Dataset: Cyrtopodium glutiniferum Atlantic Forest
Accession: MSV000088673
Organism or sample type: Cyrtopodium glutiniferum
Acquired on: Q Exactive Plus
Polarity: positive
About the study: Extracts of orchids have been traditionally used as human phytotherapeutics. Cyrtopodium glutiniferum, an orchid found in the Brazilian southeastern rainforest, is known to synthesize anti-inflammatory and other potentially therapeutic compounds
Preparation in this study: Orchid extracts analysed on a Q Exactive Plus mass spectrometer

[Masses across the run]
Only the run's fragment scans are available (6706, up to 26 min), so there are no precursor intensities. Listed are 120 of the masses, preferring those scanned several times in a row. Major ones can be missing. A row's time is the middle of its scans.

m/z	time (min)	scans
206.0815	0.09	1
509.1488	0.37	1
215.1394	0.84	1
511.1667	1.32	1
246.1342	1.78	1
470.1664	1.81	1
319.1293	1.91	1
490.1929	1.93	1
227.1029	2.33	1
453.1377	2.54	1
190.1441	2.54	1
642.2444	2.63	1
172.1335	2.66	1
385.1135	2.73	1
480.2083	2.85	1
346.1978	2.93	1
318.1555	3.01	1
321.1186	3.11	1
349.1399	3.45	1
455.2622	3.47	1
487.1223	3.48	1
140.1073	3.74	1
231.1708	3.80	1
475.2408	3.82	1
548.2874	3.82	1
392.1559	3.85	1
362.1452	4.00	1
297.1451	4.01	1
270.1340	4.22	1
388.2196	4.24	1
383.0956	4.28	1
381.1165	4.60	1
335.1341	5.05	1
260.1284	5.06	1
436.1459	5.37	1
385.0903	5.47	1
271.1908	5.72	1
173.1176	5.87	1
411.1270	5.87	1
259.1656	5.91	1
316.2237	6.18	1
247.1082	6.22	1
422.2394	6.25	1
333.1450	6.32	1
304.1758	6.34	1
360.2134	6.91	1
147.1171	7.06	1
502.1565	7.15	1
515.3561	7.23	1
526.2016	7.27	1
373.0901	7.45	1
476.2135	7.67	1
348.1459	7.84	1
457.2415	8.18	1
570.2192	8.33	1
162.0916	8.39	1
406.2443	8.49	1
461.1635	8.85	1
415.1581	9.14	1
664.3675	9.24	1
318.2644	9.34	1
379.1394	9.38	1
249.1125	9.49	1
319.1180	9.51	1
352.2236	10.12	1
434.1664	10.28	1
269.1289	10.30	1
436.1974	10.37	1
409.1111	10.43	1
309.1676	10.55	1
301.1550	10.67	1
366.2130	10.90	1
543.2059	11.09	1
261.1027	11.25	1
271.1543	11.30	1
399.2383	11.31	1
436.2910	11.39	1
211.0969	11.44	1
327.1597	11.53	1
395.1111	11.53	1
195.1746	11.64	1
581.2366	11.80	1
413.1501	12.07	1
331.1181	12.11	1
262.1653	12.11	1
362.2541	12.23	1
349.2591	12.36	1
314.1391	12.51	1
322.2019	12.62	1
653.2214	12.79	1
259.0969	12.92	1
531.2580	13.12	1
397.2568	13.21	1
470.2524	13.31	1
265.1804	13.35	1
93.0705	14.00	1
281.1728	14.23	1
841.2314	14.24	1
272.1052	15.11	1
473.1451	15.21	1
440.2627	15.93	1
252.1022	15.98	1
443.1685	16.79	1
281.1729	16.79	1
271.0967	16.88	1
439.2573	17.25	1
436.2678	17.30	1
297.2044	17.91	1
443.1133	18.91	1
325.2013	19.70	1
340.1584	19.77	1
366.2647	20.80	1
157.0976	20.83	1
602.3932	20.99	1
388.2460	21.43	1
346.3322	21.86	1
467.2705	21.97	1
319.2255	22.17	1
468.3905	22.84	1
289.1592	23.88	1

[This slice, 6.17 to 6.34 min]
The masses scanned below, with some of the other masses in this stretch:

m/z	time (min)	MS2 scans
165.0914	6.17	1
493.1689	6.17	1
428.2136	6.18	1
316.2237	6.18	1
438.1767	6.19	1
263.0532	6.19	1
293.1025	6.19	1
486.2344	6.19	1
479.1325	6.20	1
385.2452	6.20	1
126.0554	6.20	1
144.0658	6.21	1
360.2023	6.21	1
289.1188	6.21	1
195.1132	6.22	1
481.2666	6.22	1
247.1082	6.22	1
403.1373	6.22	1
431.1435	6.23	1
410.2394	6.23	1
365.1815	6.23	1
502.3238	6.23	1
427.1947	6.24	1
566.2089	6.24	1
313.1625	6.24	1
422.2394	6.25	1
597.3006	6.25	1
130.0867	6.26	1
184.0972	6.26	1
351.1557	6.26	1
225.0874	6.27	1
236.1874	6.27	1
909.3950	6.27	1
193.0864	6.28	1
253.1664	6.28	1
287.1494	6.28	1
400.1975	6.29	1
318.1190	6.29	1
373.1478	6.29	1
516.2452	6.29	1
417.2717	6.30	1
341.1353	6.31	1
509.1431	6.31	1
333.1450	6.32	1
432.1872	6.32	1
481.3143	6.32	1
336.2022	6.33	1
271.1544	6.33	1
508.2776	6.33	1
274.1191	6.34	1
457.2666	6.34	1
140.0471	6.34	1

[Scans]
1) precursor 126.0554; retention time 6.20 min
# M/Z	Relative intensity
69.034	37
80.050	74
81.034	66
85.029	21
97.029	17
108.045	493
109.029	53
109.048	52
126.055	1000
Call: Composition C6H8NO2+; not identified further. (p = 1.00).
Peak assignments:
126.055 C6H8NO2+ (precursor)
109.029 C6H5O2+ loss of NH3
108.045 C6H6NO+ loss of H2O
85.029 C4H5O2+ loss of C2H3N
81.034 C5H5O+ loss of CH3NO
80.050 C5H6N+ loss of CH2O2
69.034 C4H5O+ loss of C2H3NO

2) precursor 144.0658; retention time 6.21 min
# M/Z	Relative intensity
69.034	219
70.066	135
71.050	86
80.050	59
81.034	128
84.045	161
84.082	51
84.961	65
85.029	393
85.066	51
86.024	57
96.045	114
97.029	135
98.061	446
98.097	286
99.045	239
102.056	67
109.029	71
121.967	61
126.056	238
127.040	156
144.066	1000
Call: Composition C6H10NO3+; not identified further. (p = 0.99).
Peak assignments:
144.066 C6H10NO3+ (precursor)
127.040 C6H7O3+ loss of NH3
126.056 C6H8NO2+ loss of H2O
109.029 C6H5O2+ loss of H2O + NH3
102.056 C4H8NO2+ loss of C2H2O
99.045 C5H7O2+ loss of CH3NO
98.061 C5H8NO+ loss of CH2O2
97.029 C5H5O2+ loss of CH5NO
96.045 C5H6NO+ loss of CH4O2
86.024 C3H4NO2+ loss of C3H6O
85.066 C5H9O+ loss of CHNO2
85.029 C4H5O2+ loss of C2H5NO
84.045 C4H6NO+ loss of C2H4O2
81.034 C5H5O+ loss of CH5NO2
80.050 C5H6N+ loss of CH2O2 + H2O
71.050 C4H7O+ loss of C2H3NO2
70.066 C4H8N+ loss of C2H2O3
69.034 C4H5O+ loss of C2H5NO2

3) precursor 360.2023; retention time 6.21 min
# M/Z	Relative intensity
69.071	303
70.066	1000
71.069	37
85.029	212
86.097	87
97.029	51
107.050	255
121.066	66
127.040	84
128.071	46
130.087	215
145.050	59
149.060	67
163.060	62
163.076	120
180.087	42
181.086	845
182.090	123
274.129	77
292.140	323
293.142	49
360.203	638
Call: Ion C17H30NO7+, likely [M+H]+ of C17H29NO7; structure open. (p = 0.75).
Peak assignments:
360.203 C17H30NO7+ (precursor)
292.140 C12H22NO7+ loss of C5H8
274.129 C12H20NO6+ loss of C5H10O
181.086 C10H13O3+ loss of C7H17NO4
180.087 C6H14NO5+ loss of C11H16O2
163.076 C10H11O2+
163.060 C6H11O5+ loss of C11H19NO2
149.060 C9H9O2+
145.050 C6H9O4+
130.087 C6H12NO2+
128.071 C6H10NO2+
127.040 C6H7O3+
121.066 C8H9O+
107.050 C7H7O+
97.029 C5H5O2+
86.097 C5H12N+
85.029 C4H5O2+
70.066 C4H8N+
69.071 C5H9+

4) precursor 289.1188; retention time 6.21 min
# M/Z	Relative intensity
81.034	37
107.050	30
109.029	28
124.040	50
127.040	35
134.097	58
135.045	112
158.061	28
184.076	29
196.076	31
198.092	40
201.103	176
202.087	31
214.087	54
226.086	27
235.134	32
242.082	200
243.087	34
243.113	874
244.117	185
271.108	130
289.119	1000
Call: Ion C15H17N2O4+, likely [M+H]+ of C15H16N2O4; structure open. (p = 0.94).
Peak assignments:
289.119 C15H17N2O4+ (precursor)
243.113 C14H15N2O2+ loss of CH2O2
242.082 C14H12NO3+ loss of CH5NO
214.087 C13H12NO2+ loss of C2H5NO2
201.103 C12H13N2O+ loss of C3H4O3
198.092 C13H12NO+ loss of C2H5NO3
135.045 C8H7O2+ loss of C7H10N2O2
134.097 C9H12N+ loss of C6H5NO4
127.040 C6H7O3+ loss of C9H10N2O
124.040 C6H6NO2+ loss of C9H11NO2
81.034 C5H5O+
Ranked candidates for C15H16N2O4 [M+H]+:
6% C=C1C2=C(C(=O)C(C)=C(OC)C2=O)N2CC3C(N3C)C12O
4% O=C1CNC2(O)C3Cc4ccc(O)c5c4C2(CCN3)C1O5
90% something else

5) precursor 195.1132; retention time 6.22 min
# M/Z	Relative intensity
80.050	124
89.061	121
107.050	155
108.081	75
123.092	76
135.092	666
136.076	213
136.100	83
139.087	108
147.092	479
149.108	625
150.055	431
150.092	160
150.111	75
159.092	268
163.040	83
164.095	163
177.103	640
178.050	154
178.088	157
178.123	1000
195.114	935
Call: Composition C10H15N2O2+; not identified further. (p = 0.98).
Peak assignments:
195.114 C10H15N2O2+ (precursor)
178.088 C10H12NO2+ loss of NH3
177.103 C10H13N2O+ loss of H2O
164.095 C9H12N2O+•
159.092 C10H11N2+ loss of 2 H2O
150.092 C9H12NO+ loss of CH3NO
150.055 C8H8NO2+ loss of C2H7N
149.108 C9H13N2+ loss of CH2O2
147.092 C9H11N2+ loss of CH4O2
139.087 C7H11N2O+ loss of C3H4O
136.076 C8H10NO+ loss of C2H5NO
135.092 C8H11N2+ loss of C2H4O2
123.092 C7H11N2+ loss of C3H4O2
108.081 C7H10N+ loss of C3H5NO2
107.050 C7H7O+ loss of C3H8N2O
80.050 C5H6N+ loss of C5H9NO2

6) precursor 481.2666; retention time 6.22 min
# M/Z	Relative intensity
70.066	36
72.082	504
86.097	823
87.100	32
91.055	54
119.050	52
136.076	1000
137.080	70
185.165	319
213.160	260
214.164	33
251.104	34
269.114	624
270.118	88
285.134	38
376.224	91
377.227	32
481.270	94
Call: Ion C23H37N4O7+, likely [M+H]+ of C23H36N4O7; structure open. (p = 0.99). Class: Polypeptides.
Peak assignments:
481.270 C23H37N4O7+ (precursor)
376.224 C20H30N3O4+ loss of C3H7NO3
269.114 C12H17N2O5+
213.160 C11H21N2O2+
185.165 C10H21N2O+
136.076 C8H10NO+
119.050 C8H7O+
91.055 C7H7+
86.097 C5H12N+
72.082 C4H10N+
Ranked candidates for C23H36N4O7 [M+H]+:
6% CC(C)CC(N)C(=O)NC(C(=O)NC(Cc1ccc(O)cc1)C(=O)NC(CO)C(=O)O)C(C)C
3% CCC(C)C(NC(=O)C(N)C(C)C)C(=O)NC(Cc1ccc(O)cc1)C(=O)NC(CO)C(=O)O (in silico)
3% CCC(C)C(N)C(=O)NC(C(=O)NC(Cc1ccc(O)cc1)C(=O)NC(CO)C(=O)O)C(C)C (in silico)
88% something else

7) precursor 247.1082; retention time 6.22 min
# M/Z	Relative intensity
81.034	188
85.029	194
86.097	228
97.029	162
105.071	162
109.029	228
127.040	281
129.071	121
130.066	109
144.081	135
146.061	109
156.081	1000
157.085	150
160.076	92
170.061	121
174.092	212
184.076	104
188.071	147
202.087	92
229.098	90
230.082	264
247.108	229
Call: Ion C13H15N2O3+, likely [M+H]+ of C13H14N2O3; structure open. (p = 0.90).
Peak assignments:
247.108 C13H15N2O3+ (precursor)
230.082 C13H12NO3+ loss of NH3
229.098 C13H13N2O2+ loss of H2O
202.087 C12H12NO2+ loss of CH3NO
188.071 C11H10NO2+ loss of C2H5NO
184.076 C12H10NO+ loss of CH5NO2
174.092 C11H12NO+ loss of C2H3NO2
170.061 C11H8NO+ loss of C2H7NO2
160.076 C10H10NO+ loss of C3H5NO2
156.081 C11H10N+ loss of C2H5NO3
146.061 C9H8NO+ loss of C4H7NO2
144.081 C10H10N+ loss of C3H5NO3
130.066 C9H8N+ loss of C4H7NO3
129.071 C10H9+ loss of C3H6N2O3
127.040 C6H7O3+ loss of C7H8N2
109.029 C6H5O2+ loss of C7H10N2O
105.071 C8H9+ loss of C5H6N2O3
97.029 C5H5O2+ loss of C8H10N2O
85.029 C4H5O2+ loss of C9H10N2O
81.034 C5H5O+ loss of C8H10N2O2
Ranked candidates for C13H14N2O3 [M+H]+:
43% O=C(O)C1Cc2c([nH]c3ccccc23)C(CO)N1
4% 2-amino-5-(1H-indol-3-yl)-4-oxopentanoic acid, NC(CC(=O)Cc1c[nH]c2ccccc12)C(=O)O
53% something else

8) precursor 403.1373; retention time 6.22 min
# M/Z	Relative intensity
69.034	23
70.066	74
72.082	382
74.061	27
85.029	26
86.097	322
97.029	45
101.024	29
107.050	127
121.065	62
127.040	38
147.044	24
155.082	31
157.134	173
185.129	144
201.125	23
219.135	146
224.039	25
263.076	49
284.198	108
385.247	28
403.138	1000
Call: By mass alone: 157.134 C8H17N2O+, 155.082 C7H11N2O2+, 127.040 C6H7O3+, 121.065 C8H9O+, 107.050 C7H7O+, 101.024 C4H5O3+, 97.029 C5H5O2+, 86.097 C5H12N+, 85.029 C4H5O2+, 74.061 C3H8NO+, 72.082 C4H10N+, 70.066 C4H8N+, 69.034 C4H5O+.

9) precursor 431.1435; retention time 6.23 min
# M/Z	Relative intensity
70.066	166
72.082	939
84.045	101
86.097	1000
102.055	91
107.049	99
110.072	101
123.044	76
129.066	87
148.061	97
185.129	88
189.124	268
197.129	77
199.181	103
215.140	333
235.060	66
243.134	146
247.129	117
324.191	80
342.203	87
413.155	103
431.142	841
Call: By mass alone: 123.044 C7H7O2+, 110.072 C5H8N3+, 107.049 C7H7O+, 102.055 C4H8NO2+, 86.097 C5H12N+, 84.045 C4H6NO+, 72.082 C4H10N+, 70.066 C4H8N+.

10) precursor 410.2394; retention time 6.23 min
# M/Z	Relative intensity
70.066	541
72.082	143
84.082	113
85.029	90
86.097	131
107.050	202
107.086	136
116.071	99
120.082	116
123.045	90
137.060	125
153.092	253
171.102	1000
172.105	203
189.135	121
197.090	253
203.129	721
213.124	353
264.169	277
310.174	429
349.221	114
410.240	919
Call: By mass alone: 171.102 C9H15O3+, 123.045 C7H7O2+, 120.082 C8H10N+, 116.071 C5H10NO2+, 107.086 C8H11+, 107.050 C7H7O+, 86.097 C5H12N+, 85.029 C4H5O2+, 84.082 C5H10N+, 72.082 C4H10N+.

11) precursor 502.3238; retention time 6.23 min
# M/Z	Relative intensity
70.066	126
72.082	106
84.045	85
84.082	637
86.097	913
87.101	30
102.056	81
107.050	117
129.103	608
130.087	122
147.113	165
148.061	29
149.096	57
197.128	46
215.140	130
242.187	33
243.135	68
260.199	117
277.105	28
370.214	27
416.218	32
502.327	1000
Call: Ion C23H44N5O7+, likely [M+H]+ of C23H43N5O7; structure open. (p = 0.96). Class: Polypeptides.
Peak assignments:
502.327 C23H44N5O7+ (precursor)
260.199 C12H26N3O3+
243.135 C11H19N2O4+
215.140 C10H19N2O3+
149.096 C10H13O+
147.113 C6H15N2O2+
130.087 C6H12NO2+
129.103 C6H13N2O+
107.050 C7H7O+
102.056 C4H8NO2+
86.097 C5H12N+
84.082 C5H10N+
84.045 C4H6NO+
72.082 C4H10N+
70.066 C4H8N+

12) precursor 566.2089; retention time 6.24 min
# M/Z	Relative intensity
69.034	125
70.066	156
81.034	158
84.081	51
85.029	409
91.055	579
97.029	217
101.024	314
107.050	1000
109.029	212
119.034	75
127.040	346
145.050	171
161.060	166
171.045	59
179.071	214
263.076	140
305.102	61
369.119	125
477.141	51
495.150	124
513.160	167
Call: Ion C23H36NO15+, likely [M+NH4]+ of C23H32O15; structure open. (p = 0.97).
Peak assignments:
477.141 C23H25O11+
369.119 C17H21O9+ loss of C6H15NO6
179.071 C10H11O3+
171.045 C11H7O2+
161.060 C10H9O2+
145.050 C6H9O4+
127.040 C6H7O3+
119.034 C4H7O4+
109.029 C6H5O2+
107.050 C7H7O+
101.024 C4H5O3+
97.029 C5H5O2+
91.055 C7H7+
85.029 C4H5O2+
81.034 C5H5O+
69.034 C4H5O+

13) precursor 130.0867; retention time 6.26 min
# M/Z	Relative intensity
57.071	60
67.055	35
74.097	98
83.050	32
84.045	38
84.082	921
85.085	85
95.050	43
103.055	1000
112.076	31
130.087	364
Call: Ion C6H12NO2+, likely [M+H]+ of C6H11NO2; structure open.

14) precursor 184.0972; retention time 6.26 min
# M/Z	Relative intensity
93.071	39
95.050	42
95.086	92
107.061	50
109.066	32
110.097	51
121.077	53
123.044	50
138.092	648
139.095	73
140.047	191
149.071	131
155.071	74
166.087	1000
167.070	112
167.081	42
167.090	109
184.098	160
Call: Ion C9H14NO3+, likely [M+H]+ of C9H13NO3; structure open. (p = 0.71).
Peak assignments:
184.098 C9H14NO3+ (precursor)
167.070 C9H11O3+ loss of NH3
166.087 C9H12NO2+ loss of H2O
155.071 C8H11O3+ loss of CH3N
140.047 C7H8O3+•
138.092 C8H12NO+ loss of CH2O2
123.044 C7H7O2+ loss of C2H7NO
110.097 C7H12N+ loss of C2H2O3
95.086 C7H11+ loss of C2H3NO3
95.050 C6H7O+ loss of C3H7NO2

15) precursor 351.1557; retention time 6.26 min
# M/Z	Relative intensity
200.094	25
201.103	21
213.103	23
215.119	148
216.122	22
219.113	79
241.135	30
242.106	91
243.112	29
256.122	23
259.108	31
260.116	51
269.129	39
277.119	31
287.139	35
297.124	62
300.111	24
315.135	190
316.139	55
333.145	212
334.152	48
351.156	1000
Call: Ion C17H23N2O6+, likely [M+H]+ of C17H22N2O6; structure open. (p = 0.80).
Peak assignments:
351.156 C17H23N2O6+ (precursor)
333.145 C17H21N2O5+ loss of H2O
315.135 C17H19N2O4+ loss of 2 H2O
287.139 C13H21NO6+•
277.119 C14H17N2O4+ loss of C3H6O2
269.129 C16H17N2O2+
256.122 C15H16N2O2+•
242.106 C14H14N2O2+•
241.135 C15H17N2O+ loss of C2H6O5
219.113 C12H15N2O2+ loss of C5H8O4
215.119 C13H15N2O+ loss of C4H8O5
213.103 C13H13N2O+ loss of C4H10O5
201.103 C12H13N2O+ loss of C5H10O5
200.094 C12H12N2O+•

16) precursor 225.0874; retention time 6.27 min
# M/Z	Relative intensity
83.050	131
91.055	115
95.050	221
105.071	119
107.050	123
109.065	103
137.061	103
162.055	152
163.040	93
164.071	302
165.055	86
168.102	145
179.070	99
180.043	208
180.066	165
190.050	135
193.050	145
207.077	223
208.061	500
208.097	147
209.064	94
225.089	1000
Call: Ion C10H13N2O4+, likely [M+H]+ of C10H12N2O4; structure open. (p = 0.71).
Peak assignments:
225.089 C10H13N2O4+ (precursor)
208.061 C10H10NO4+ loss of NH3
207.077 C10H11N2O3+ loss of H2O
190.050 C10H8NO3+ loss of H2O + NH3
180.066 C9H10NO3+ loss of CH3NO
180.043 C9H8O4+•
165.055 C9H9O3+ loss of CH4N2O
164.071 C9H10NO2+ loss of CH3NO2
163.040 C9H7O3+ loss of CH6N2O
162.055 C9H8NO2+ loss of CH5NO2
137.061 C8H9O2+ loss of C2H4N2O2
109.065 C7H9O+ loss of C3H4N2O3
107.050 C7H7O+ loss of C3H6N2O3
105.071 C8H9+ loss of C2H4N2O4
95.050 C6H7O+ loss of C4H6N2O3
91.055 C7H7+ loss of C3H6N2O4
83.050 C5H7O+ loss of C5H6N2O3

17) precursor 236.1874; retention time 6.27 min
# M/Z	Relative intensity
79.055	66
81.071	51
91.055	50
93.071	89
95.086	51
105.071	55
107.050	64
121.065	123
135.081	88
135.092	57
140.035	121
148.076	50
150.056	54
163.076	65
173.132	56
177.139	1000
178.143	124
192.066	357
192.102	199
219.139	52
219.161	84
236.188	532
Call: Ion C12H22N5+, likely [M+H]+ of C12H21N5; structure open. (p = 0.94).
Peak assignments:
236.188 C12H22N5+ (precursor)
219.161 C12H19N4+ loss of NH3
177.139 C11H17N2+ loss of CH5N3
135.092 C8H11N2+ loss of C4H11N3
105.071 C8H9+ loss of C4H13N5
95.086 C7H11+ loss of C5H11N5
93.071 C7H9+ loss of C5H13N5
91.055 C7H7+ loss of C5H15N5
81.071 C6H9+ loss of C6H13N5
79.055 C6H7+ loss of C6H15N5

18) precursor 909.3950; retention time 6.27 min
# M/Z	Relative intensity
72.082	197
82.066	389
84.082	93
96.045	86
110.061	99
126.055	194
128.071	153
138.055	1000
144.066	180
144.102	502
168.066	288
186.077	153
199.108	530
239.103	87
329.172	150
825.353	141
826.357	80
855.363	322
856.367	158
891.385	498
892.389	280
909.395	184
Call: By mass alone: 168.066 C8H10NO3+, 144.102 C7H14NO2+, 144.066 C6H10NO3+, 138.055 C7H8NO2+, 128.071 C6H10NO2+, 126.055 C6H8NO2+, 110.061 C6H8NO+, 96.045 C5H6NO+, 84.082 C5H10N+, 82.066 C5H8N+, 72.082 C4H10N+.

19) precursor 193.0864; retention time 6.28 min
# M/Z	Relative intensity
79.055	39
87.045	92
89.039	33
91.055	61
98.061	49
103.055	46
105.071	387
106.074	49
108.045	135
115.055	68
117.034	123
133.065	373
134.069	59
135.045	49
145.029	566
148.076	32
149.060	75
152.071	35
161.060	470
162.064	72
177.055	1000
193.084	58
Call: Composition C11H13O3+; not identified further. A better scan would help confirm this. (p = 0.98).
Peak assignments:
177.055 C10H9O3+ loss of CH4
161.060 C10H9O2+ loss of CH4O
149.060 C9H9O2+ loss of C2H4O
145.029 C9H5O2+
135.045 C8H7O2+ loss of C3H6O
133.065 C9H9O+ loss of C2H4O2
117.034 C8H5O+ loss of C3H8O2
115.055 C9H7+ loss of C2H6O3
105.071 C8H9+ loss of C3H4O3
103.055 C8H7+ loss of C3H6O3
91.055 C7H7+ loss of C4H6O3
87.045 C4H7O2+ loss of C7H6O

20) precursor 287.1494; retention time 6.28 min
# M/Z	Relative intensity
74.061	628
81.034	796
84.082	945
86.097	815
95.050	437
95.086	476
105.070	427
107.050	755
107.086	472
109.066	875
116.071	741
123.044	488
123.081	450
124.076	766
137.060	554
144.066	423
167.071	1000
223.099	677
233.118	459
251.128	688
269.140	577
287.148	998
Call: Precursor loses H2O to 269.140, 2 H2O to 251.128, 3 H2O to 233.118, C6H12O6 to 107.086. By mass alone: 124.076 C7H10NO+, 123.081 C8H11O+, 123.044 C7H7O2+, 116.071 C5H10NO2+, 109.066 C7H9O+, 107.086 C8H11+, 107.050 C7H7O+, 105.070 C8H9+, 95.086 C7H11+, 95.050 C6H7O+, 86.097 C5H12N+, 84.082 C5H10N+, 81.034 C5H5O+, 74.061 C3H8NO+.

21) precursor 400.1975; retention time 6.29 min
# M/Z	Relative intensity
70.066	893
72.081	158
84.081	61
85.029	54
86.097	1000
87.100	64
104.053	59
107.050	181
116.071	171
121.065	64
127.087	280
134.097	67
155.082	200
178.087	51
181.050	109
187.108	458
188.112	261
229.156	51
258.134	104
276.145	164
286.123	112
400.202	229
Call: Ion C19H30NO8+, likely [M+H]+ of C19H29NO8; structure open. A better scan would help confirm this. (p = 0.92).
Peak assignments:
400.202 C19H30NO8+ (precursor)
276.145 C12H22NO6+ loss of C7H8O2
181.050 C9H9O4+
178.087 C10H12NO2+
134.097 C9H12N+
121.065 C8H9O+
116.071 C5H10NO2+
107.050 C7H7O+
86.097 C5H12N+
85.029 C4H5O2+
84.081 C5H10N+
72.081 C4H10N+
70.066 C4H8N+

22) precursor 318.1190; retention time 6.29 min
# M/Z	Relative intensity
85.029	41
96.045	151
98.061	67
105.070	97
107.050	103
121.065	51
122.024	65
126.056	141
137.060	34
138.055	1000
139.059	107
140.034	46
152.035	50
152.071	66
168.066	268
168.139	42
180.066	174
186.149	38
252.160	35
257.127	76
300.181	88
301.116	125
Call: Best ion formula, uncertain: C13H20NO8+. (p = 0.79).
Peak assignments:
301.116 C13H19NO7+•
180.066 C9H10NO3+ loss of C4H10O5
168.139 C10H18NO+ loss of C3H2O7
168.066 C8H10NO3+ loss of C5H10O5
152.071 C8H10NO2+ loss of C5H10O6
152.035 C7H6NO3+ loss of C6H14O5
140.034 C6H6NO3+ loss of C7H14O5
138.055 C7H8NO2+ loss of C6H12O6
126.056 C6H8NO2+ loss of C7H12O6
122.024 C6H4NO2+ loss of C7H16O6
121.065 C8H9O+ loss of C5H11NO7
107.050 C7H7O+
105.070 C8H9+
98.061 C5H8NO+
96.045 C5H6NO+
85.029 C4H5O2+

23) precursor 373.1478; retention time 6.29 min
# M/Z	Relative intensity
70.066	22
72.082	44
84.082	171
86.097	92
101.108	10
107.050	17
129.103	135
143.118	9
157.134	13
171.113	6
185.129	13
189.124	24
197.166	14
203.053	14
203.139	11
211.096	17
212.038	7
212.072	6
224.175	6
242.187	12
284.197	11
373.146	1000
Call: By mass alone: 157.134 C8H17N2O+, 143.118 C7H15N2O+, 129.103 C6H13N2O+, 107.050 C7H7O+, 101.108 C5H13N2+, 86.097 C5H12N+, 84.082 C5H10N+, 72.082 C4H10N+, 70.066 C4H8N+.

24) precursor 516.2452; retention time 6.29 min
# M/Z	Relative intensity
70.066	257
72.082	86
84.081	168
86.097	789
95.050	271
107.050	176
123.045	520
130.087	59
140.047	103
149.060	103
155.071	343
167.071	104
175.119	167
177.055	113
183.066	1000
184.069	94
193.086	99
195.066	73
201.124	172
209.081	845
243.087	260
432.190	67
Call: Best ion formula, uncertain: C24H38NO11+. (p = 0.51).
Peak assignments:
432.190 C19H30NO10+ loss of C5H8O
243.087 C11H15O6+
209.081 C11H13O4+
195.066 C10H11O4+
193.086 C11H13O3+
183.066 C9H11O4+
177.055 C10H9O3+
167.071 C9H11O3+
155.071 C8H11O3+
149.060 C9H9O2+
140.047 C7H8O3+•
123.045 C7H7O2+
107.050 C7H7O+
95.050 C6H7O+

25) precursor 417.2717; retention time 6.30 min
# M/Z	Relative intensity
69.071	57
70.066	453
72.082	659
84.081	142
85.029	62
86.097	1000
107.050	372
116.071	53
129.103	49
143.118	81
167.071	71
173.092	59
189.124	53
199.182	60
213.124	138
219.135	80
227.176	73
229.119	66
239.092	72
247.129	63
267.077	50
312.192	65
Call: Ion C19H37N4O6+, likely [M+H]+ of C19H36N4O6; structure open. (p = 0.71).
Peak assignments:
229.119 C10H17N2O4+ loss of C9H20N2O2
227.176 C12H23N2O2+ loss of C7H14N2O4
219.135 C9H19N2O4+ loss of C10H18N2O2
213.124 C10H17N2O3+
199.182 C11H23N2O+
189.124 C8H17N2O3+
173.092 C7H13N2O3+
167.071 C9H11O3+
143.118 C7H15N2O+
129.103 C6H13N2O+
116.071 C5H10NO2+
107.050 C7H7O+
86.097 C5H12N+
85.029 C4H5O2+
84.081 C5H10N+
72.082 C4H10N+
70.066 C4H8N+
69.071 C5H9+

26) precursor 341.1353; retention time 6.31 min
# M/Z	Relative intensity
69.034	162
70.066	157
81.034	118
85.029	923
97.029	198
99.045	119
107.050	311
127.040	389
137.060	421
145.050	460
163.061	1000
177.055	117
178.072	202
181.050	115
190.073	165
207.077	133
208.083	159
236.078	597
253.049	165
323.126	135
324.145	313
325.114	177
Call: Composition C15H21N2O7+; not identified further. (p = 0.91).
Peak assignments:
323.126 C15H19N2O6+ loss of H2O
236.078 C8H14NO7+ loss of C7H7N
208.083 C7H14NO6+ loss of C8H7NO
207.077 C10H11N2O3+ loss of C5H10O4
190.073 C7H12NO5+ loss of C8H9NO2
181.050 C9H9O4+ loss of C6H12N2O3
178.072 C6H12NO5+ loss of C9H9NO2
177.055 C10H9O3+ loss of C5H12N2O4
163.061 C6H11O5+ loss of C9H10N2O2
145.050 C6H9O4+ loss of C9H12N2O3
137.060 C8H9O2+
127.040 C6H7O3+
107.050 C7H7O+
99.045 C5H7O2+
97.029 C5H5O2+
85.029 C4H5O2+
81.034 C5H5O+
70.066 C4H8N+
69.034 C4H5O+

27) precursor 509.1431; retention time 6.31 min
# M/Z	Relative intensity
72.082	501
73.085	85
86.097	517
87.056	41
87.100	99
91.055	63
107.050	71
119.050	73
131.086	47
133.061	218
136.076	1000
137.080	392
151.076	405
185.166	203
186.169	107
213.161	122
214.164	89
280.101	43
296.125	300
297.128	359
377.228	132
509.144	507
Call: By mass alone: 136.076 C8H10NO+, 107.050 C7H7O+, 91.055 C7H7+, 86.097 C5H12N+, 72.082 C4H10N+.

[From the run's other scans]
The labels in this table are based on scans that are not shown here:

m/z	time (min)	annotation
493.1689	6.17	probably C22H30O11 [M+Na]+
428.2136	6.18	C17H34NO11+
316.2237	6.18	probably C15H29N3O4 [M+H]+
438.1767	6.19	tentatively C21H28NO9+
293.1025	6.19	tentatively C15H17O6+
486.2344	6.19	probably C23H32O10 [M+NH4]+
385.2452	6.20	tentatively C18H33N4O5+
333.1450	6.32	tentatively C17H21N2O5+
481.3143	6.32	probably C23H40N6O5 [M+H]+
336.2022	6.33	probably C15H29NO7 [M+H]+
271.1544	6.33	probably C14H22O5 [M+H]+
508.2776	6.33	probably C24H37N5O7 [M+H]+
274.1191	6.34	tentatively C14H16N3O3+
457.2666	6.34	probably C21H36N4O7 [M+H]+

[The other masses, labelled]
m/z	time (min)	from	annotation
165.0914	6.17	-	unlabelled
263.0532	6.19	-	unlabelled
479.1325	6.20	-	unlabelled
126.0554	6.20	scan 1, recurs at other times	C6H8NO2+ (perhaps background, or a peak's tail)
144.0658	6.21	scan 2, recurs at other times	C6H10NO3+ (perhaps background, or a peak's tail)
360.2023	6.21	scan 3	probably C17H29NO7 [M+H]+
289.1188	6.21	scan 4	probably C15H16N2O4 [M+H]+
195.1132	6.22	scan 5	C10H15N2O2+
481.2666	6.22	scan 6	probably C23H36N4O7 [M+H]+
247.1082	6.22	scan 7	probably C13H14N2O3 [M+H]+
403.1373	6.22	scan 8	unlabelled
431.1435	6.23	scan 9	unlabelled
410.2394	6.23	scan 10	unlabelled
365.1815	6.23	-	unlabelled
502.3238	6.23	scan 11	probably C23H43N5O7 [M+H]+
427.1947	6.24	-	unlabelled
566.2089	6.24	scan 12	probably C23H32O15 [M+NH4]+
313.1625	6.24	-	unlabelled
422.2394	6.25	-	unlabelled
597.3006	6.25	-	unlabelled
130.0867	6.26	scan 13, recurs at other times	probably C6H11NO2 [M+H]+ (perhaps background, or a peak's tail)
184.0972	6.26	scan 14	probably C9H13NO3 [M+H]+
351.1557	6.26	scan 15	probably C17H22N2O6 [M+H]+
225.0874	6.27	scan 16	probably C10H12N2O4 [M+H]+
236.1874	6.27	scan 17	probably C12H21N5 [M+H]+
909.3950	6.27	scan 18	unlabelled
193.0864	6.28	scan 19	probably C11H13O3+
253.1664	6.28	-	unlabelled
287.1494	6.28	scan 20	unlabelled
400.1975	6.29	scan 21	probably C19H29NO8 [M+H]+
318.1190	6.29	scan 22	tentatively C13H20NO8+
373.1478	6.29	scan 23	unlabelled
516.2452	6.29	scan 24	tentatively C24H38NO11+
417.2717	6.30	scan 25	probably C19H36N4O6 [M+H]+
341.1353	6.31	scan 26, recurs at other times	C15H21N2O7+ (perhaps background, or a peak's tail)
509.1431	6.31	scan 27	unlabelled
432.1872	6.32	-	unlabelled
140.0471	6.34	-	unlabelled